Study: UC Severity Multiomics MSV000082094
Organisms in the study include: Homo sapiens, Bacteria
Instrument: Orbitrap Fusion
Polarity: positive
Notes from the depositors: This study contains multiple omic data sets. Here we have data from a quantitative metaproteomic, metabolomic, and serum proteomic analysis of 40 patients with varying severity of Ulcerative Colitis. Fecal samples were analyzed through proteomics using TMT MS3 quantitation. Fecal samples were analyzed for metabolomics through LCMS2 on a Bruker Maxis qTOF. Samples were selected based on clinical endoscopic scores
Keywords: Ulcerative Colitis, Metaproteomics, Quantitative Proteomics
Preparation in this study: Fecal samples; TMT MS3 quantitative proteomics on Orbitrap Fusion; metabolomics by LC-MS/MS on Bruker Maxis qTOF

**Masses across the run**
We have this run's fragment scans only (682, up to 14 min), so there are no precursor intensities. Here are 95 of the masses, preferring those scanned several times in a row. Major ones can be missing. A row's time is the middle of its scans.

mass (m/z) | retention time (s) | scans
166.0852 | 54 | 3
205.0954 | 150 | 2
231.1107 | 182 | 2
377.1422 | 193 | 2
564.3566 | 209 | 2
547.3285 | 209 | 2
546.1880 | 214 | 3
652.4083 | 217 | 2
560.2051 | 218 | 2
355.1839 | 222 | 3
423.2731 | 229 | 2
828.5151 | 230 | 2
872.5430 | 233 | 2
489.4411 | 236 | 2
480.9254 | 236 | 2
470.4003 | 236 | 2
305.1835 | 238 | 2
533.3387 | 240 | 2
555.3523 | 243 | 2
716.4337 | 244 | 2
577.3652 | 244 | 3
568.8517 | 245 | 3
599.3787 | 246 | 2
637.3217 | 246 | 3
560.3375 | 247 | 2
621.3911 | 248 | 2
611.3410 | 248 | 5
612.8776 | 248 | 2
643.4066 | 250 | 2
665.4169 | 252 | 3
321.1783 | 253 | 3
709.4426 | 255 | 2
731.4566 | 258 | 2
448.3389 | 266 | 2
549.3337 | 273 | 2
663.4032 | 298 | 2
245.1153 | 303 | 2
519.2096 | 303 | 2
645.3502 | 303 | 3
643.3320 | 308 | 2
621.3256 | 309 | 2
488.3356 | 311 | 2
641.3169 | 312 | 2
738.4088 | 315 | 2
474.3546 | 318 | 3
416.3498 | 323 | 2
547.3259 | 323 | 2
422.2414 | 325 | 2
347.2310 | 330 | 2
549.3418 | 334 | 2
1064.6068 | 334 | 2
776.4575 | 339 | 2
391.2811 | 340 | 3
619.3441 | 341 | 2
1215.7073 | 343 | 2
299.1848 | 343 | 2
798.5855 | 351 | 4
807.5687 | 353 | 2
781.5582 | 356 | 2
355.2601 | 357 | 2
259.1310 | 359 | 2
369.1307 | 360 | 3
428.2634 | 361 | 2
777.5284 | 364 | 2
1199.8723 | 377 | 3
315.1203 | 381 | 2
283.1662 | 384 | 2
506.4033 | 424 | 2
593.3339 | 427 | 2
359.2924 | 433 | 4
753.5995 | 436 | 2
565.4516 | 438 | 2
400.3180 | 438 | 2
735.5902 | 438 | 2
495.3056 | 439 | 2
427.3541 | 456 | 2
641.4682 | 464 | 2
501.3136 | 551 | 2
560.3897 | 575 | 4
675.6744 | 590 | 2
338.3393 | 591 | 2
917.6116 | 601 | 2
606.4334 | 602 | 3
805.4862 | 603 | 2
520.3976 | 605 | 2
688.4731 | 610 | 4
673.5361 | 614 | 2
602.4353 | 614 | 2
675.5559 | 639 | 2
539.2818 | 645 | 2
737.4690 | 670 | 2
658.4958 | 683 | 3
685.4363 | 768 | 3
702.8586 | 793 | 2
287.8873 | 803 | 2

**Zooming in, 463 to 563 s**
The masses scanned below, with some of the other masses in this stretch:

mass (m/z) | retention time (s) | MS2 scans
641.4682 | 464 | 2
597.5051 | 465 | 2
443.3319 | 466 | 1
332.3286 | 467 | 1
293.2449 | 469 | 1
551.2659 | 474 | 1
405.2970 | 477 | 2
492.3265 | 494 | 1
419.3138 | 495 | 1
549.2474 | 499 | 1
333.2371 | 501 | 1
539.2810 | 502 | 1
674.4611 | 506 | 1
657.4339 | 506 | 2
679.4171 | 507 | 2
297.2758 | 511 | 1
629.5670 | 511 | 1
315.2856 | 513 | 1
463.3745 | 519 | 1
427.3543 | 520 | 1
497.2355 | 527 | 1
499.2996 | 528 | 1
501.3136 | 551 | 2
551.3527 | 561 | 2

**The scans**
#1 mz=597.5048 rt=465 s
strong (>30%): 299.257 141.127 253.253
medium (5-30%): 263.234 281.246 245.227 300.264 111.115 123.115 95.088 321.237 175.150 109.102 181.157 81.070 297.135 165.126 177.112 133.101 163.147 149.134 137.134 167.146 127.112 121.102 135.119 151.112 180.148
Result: Assigned product ions: 299.257 C18H35O3+, 253.253 C17H33O+, 141.127 C9H17O+. Ion formula C36H69O6+; adduct and structure open. Estimated probability 0.94.

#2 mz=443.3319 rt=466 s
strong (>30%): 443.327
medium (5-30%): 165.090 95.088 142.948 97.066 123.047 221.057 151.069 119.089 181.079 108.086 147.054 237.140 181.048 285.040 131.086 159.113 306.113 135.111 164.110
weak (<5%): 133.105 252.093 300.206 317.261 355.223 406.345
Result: Small ions: 135.111 C5H15N2O2+, 131.086 C10H11+, 97.066 C6H9O+. No confident formula. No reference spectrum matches.

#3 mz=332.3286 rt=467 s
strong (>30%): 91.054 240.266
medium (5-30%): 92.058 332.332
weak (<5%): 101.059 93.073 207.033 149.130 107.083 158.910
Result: [M]+ of C23H42N: Benzyl-dimethyl-tetradecylammonium, CCCCCCCCCCCCCC[N+](C)(C)Cc1ccccc1, or an isomer much like it. Estimated probability 0.93.

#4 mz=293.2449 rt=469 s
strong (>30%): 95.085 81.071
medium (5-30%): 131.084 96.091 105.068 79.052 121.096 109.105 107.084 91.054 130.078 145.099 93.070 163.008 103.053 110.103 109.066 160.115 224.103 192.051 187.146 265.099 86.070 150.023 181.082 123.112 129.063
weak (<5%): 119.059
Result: Assigned ions: 131.084 C10H11+, 95.085 C7H11+, 81.071 C6H9+. Likely formula C19H32O2 ([M+H]+, ion C19H33O2+). Estimated probability 0.79.

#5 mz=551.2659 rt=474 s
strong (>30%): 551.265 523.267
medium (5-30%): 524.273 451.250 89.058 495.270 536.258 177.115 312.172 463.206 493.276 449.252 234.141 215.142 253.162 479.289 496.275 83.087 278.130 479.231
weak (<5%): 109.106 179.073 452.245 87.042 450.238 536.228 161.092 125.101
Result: Small ions: 89.058 C4H9O2+. Commonly read as 89.058 (polyethylene glycol unit), though other structures fit. No confident formula. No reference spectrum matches.

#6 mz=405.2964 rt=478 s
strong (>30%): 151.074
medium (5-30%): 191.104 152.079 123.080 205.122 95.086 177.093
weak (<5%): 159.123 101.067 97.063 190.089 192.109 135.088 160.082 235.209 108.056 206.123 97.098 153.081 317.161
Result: Fragment formulas: 191.104 C12H15O2+, 151.074 C9H11O2+, 123.080 C8H11O+. [M+H]+ of C25H40O4; a weak lead is 11'-Carboxy-gamma-chromanol, Cc1c(O)cc2c(c1C)OC(C)(CCCC(C)CCCC(C)CCC(=O)O)CC2 or something close to it. Estimated probability 0.68. Likely class: Prenol lipids.

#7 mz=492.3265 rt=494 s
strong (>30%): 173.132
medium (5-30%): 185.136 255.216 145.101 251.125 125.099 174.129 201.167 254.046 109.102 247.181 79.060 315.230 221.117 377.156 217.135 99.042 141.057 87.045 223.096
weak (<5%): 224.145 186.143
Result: Likely formula C28H42O6 ([M+NH4]+, ion C28H46NO6+). A better scan would help confirm this. Estimated probability 0.81.
Ranked candidates for C28H42O6 [M+NH4]+: CC(=O)OCCOCCOCCOC(=O)C1(C)CCCC2(C)c3ccc(C(C)C)cc3CCC12 (in silico) 13% | COC(=O)CCOCCOCCOC(=O)C1(C)CCCC2(C)c3ccc(C(C)C)cc3CCC12 (in silico) 3% | other 84%

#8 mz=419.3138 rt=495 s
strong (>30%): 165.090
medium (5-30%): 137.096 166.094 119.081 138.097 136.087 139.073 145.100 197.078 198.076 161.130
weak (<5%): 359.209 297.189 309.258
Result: Fragments: 309.258 C23H33+, 197.078 C10H13O4+, 165.090 C10H13O2+, 145.100 C11H13+, 139.073 C8H11O2+, 137.096 C9H13O+. Likely formula C26H42O4 ([M+H]+, ion C26H43O4+). Estimated probability 0.73.
Ranked candidates for C26H42O4 [M+H]+: 11'-Carboxy-alpha-chromanol, Cc1c(C)c2c(c(C)c1O)CCC(C)(CCCC(C)CCCC(C)CCC(=O)O)O2 50% | CCCCCCOCCCCCCC(=O)C1(C)CCc2c(C)c(O)c(C)c(C)c2O1 3% | other 47%

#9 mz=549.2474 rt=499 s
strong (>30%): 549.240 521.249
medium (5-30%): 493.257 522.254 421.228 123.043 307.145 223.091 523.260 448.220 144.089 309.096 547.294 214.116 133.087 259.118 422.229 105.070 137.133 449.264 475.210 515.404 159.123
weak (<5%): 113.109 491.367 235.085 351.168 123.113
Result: Small ions: 137.133 C10H17+, 105.070 C8H9+. No confident formula. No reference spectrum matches.

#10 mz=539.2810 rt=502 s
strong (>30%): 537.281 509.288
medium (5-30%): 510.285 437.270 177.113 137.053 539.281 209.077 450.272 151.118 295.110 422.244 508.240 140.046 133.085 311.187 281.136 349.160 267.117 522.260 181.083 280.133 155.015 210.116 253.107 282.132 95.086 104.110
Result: Precursor loses CH5N to 508.240. Small ions: 95.086 C7H11+. No confident formula. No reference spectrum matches.

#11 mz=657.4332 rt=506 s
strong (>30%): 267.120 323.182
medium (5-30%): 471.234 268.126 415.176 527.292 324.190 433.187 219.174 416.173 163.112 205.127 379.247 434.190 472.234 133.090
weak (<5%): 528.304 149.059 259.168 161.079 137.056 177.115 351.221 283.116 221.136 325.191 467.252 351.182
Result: Fragment formulas: 323.182 C18H27O5+, 267.120 C14H19O5+. [M+H]+ of C39H60O8; best candidate, uncertain: CC(C)(C)c1cc(CCC(=O)OCC(CO)(CO)COC(=O)CCc2cc(C(C)(C)C)c(O)c(C(C)(C)C)c2)cc(C(C)(C)C)c1O. Estimated probability 0.62.
Ranked candidates for C39H60O8 [M+H]+: CC(C)(C)c1cc(CCC(=O)OCC(CO)(CO)COC(=O)CCc2cc(C(C)(C)C)c(O)c(C(C)(C)C)c2)cc(C(C)(C)C)c1O 62% | CC(C)(C)c1cc(CCC(=O)OCC(C)(COC(=O)CCc2cc(C(C)(C)C)c(O)c(C(C)(C)C)c2)C(O)O)cc(C(C)(C)C)c1O 7% | other 31%

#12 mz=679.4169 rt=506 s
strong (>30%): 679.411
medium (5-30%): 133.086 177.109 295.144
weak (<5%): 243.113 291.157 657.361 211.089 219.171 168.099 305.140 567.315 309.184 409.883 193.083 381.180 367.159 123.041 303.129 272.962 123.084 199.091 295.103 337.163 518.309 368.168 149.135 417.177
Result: Comes out with scan 11, and the two masses fit one molecule, C39H60O8, as [M+H]+ there and [M+Na]+ here. The ion is then C39H60NaO8+.

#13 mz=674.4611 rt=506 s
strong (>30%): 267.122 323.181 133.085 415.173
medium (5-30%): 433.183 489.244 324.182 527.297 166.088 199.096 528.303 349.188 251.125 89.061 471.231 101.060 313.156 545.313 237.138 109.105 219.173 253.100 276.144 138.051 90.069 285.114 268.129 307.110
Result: Appears at about the same time as scan 11, and the two masses fit one molecule, C39H60O8, as [M+H]+ there and [M+NH4]+ here. Likely CC(C)(C)c1cc(CCC(=O)OCC(CO)(CO)COC(=O)CCc2cc(C(C)(C)C)c(O)c(C(C)(C)C)c2)cc(C(C)(C)C)c1O (C39H60O8, [M+NH4]+). A better scan would help confirm this. Estimated probability 0.73.
Ranked candidates for C39H60O8 [M+NH4]+: CC(C)(C)c1cc(CCC(=O)OCC(CO)(CO)COC(=O)CCc2cc(C(C)(C)C)c(O)c(C(C)(C)C)c2)cc(C(C)(C)C)c1O 73% | other 27%

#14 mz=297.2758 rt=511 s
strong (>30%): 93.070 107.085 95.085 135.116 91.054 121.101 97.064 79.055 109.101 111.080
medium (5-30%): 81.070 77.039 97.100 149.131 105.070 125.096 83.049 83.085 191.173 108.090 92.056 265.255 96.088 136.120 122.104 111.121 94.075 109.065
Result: Ion formula C19H37O2+; adduct and structure open. Estimated probability 1.00. Likely class: Fatty Acyls.

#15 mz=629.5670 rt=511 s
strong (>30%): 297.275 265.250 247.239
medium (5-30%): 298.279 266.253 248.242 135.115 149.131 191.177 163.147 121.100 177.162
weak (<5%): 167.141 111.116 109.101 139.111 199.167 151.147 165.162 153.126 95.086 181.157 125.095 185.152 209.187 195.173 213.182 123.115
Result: Fragments: 297.275 C19H37O2+, 265.250 C18H33O+, 247.239 C18H31+. Ion formula C38H77O6+; adduct and structure open. Estimated probability 0.99.

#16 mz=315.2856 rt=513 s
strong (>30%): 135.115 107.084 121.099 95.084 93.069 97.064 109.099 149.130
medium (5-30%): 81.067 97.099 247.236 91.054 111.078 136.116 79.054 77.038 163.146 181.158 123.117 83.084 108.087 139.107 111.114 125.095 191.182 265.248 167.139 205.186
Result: Peaks explained: 135.115 C10H15+, 121.099 C9H13+, 107.084 C8H11+. Likely formula C19H38O3 ([M+H]+, ion C19H39O3+). Estimated probability 0.97.

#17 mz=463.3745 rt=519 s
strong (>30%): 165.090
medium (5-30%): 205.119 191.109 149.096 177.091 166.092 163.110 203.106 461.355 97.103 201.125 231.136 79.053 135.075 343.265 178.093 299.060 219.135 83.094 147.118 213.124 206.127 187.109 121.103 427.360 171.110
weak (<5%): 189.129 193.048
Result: Ion formula C29H51O4+; adduct and structure open. A better scan would help confirm this. Estimated probability 0.91.
Ranked candidates for C29H50O4 [M+H]+: Cc1c(C)c2c(c(C)c1O)CCC(C)(CCCC(C)CC(O)CC(C)CCCC(C)(C)O)O2 17% | Cc1c(C)c2c(c(C)c1O)CCC(C)(CCC(O)C(C)(O)CCCC(C)CCCC(C)C)O2 (in silico) 4% | other 79%

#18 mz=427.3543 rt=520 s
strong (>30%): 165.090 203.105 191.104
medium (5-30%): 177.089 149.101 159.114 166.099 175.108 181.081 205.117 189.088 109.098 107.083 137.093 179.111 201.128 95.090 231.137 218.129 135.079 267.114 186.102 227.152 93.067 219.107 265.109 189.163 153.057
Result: Ion formula C29H47O2+; adduct and structure open. Estimated probability 0.94. Likely class: Prenol lipids.
Ranked candidates for C29H46O2 [M+H]+: CC(C)=CCCC(C)=CCCC(C)CCCC1(C)CCc2c(C)c(O)c(C)c(C)c2O1 48% | other 52%

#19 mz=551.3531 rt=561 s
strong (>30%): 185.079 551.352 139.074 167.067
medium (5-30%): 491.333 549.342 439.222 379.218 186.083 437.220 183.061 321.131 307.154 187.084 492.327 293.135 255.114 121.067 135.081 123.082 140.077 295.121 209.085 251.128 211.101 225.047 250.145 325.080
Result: Precursor loses C2H4O2 to 491.333. Likely formula C29H52O8 ([M+Na]+, ion C29H52NaO8+). A better scan would help confirm this. Estimated probability 0.79.

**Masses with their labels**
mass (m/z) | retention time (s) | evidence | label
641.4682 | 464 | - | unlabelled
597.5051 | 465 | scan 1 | C36H69O6+
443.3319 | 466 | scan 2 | unlabelled
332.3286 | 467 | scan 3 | Benzyl-dimethyl-tetradecylammonium or an isomer, C23H42N [M]+, usually a lab contaminant
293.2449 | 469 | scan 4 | probably C19H32O2 [M+H]+
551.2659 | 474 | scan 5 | unlabelled
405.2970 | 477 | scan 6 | tentatively 11'-Carboxy-gamma-chromanol or an isomer, C25H40O4 [M+H]+
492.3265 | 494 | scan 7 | probably C28H42O6 [M+NH4]+
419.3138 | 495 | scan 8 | probably C26H42O4 [M+H]+
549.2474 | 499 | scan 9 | unlabelled
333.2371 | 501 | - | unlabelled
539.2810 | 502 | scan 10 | unlabelled
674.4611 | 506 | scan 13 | likely CC(C)(C)c1cc(CCC(=O)OCC(CO)(CO)COC(=O)CCc2cc(C(C)(C)C)c(O)c(C(C)(C)C)c2)cc(C(C)(C)C)c1O, C39H60O8 [M+NH4]+, usually a lab contaminant
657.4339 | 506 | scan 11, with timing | probably [M+H]+ of the molecule that gives 674.4611 (C39H60O8), usually a lab contaminant
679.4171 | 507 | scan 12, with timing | probably [M+Na]+ of the molecule that gives 674.4611 (C39H60O8), usually a lab contaminant
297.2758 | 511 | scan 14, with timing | probably [M+H-H2O]+ of the molecule that gives 315.2856 (C19H38O3)
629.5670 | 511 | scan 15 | C38H77O6+
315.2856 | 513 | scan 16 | probably C19H38O3 [M+H]+
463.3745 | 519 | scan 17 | probably C29H51O4+
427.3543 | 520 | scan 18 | C29H47O2+
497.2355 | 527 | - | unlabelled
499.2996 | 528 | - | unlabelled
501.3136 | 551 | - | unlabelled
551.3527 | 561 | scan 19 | probably C29H52O8 [M+Na]+

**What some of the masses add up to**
- At 506 s, 3 masses probably come from one molecule, likely CC(C)(C)c1cc(CCC(=O)OCC(CO)(CO)COC(=O)CCc2cc(C(C)(C)C)c(O)c(C(C)(C)C)c2)cc(C(C)(C)C)c1O (C39H60O8), usually a lab contaminant: 674.4611 [M+NH4]+, 657.4339 [M+H]+ and 679.4171 [M+Na]+.
- At 513 s, 2 masses probably come from one molecule, C19H38O3: 315.2856 [M+H]+ and 297.2758 [M+H-H2O]+.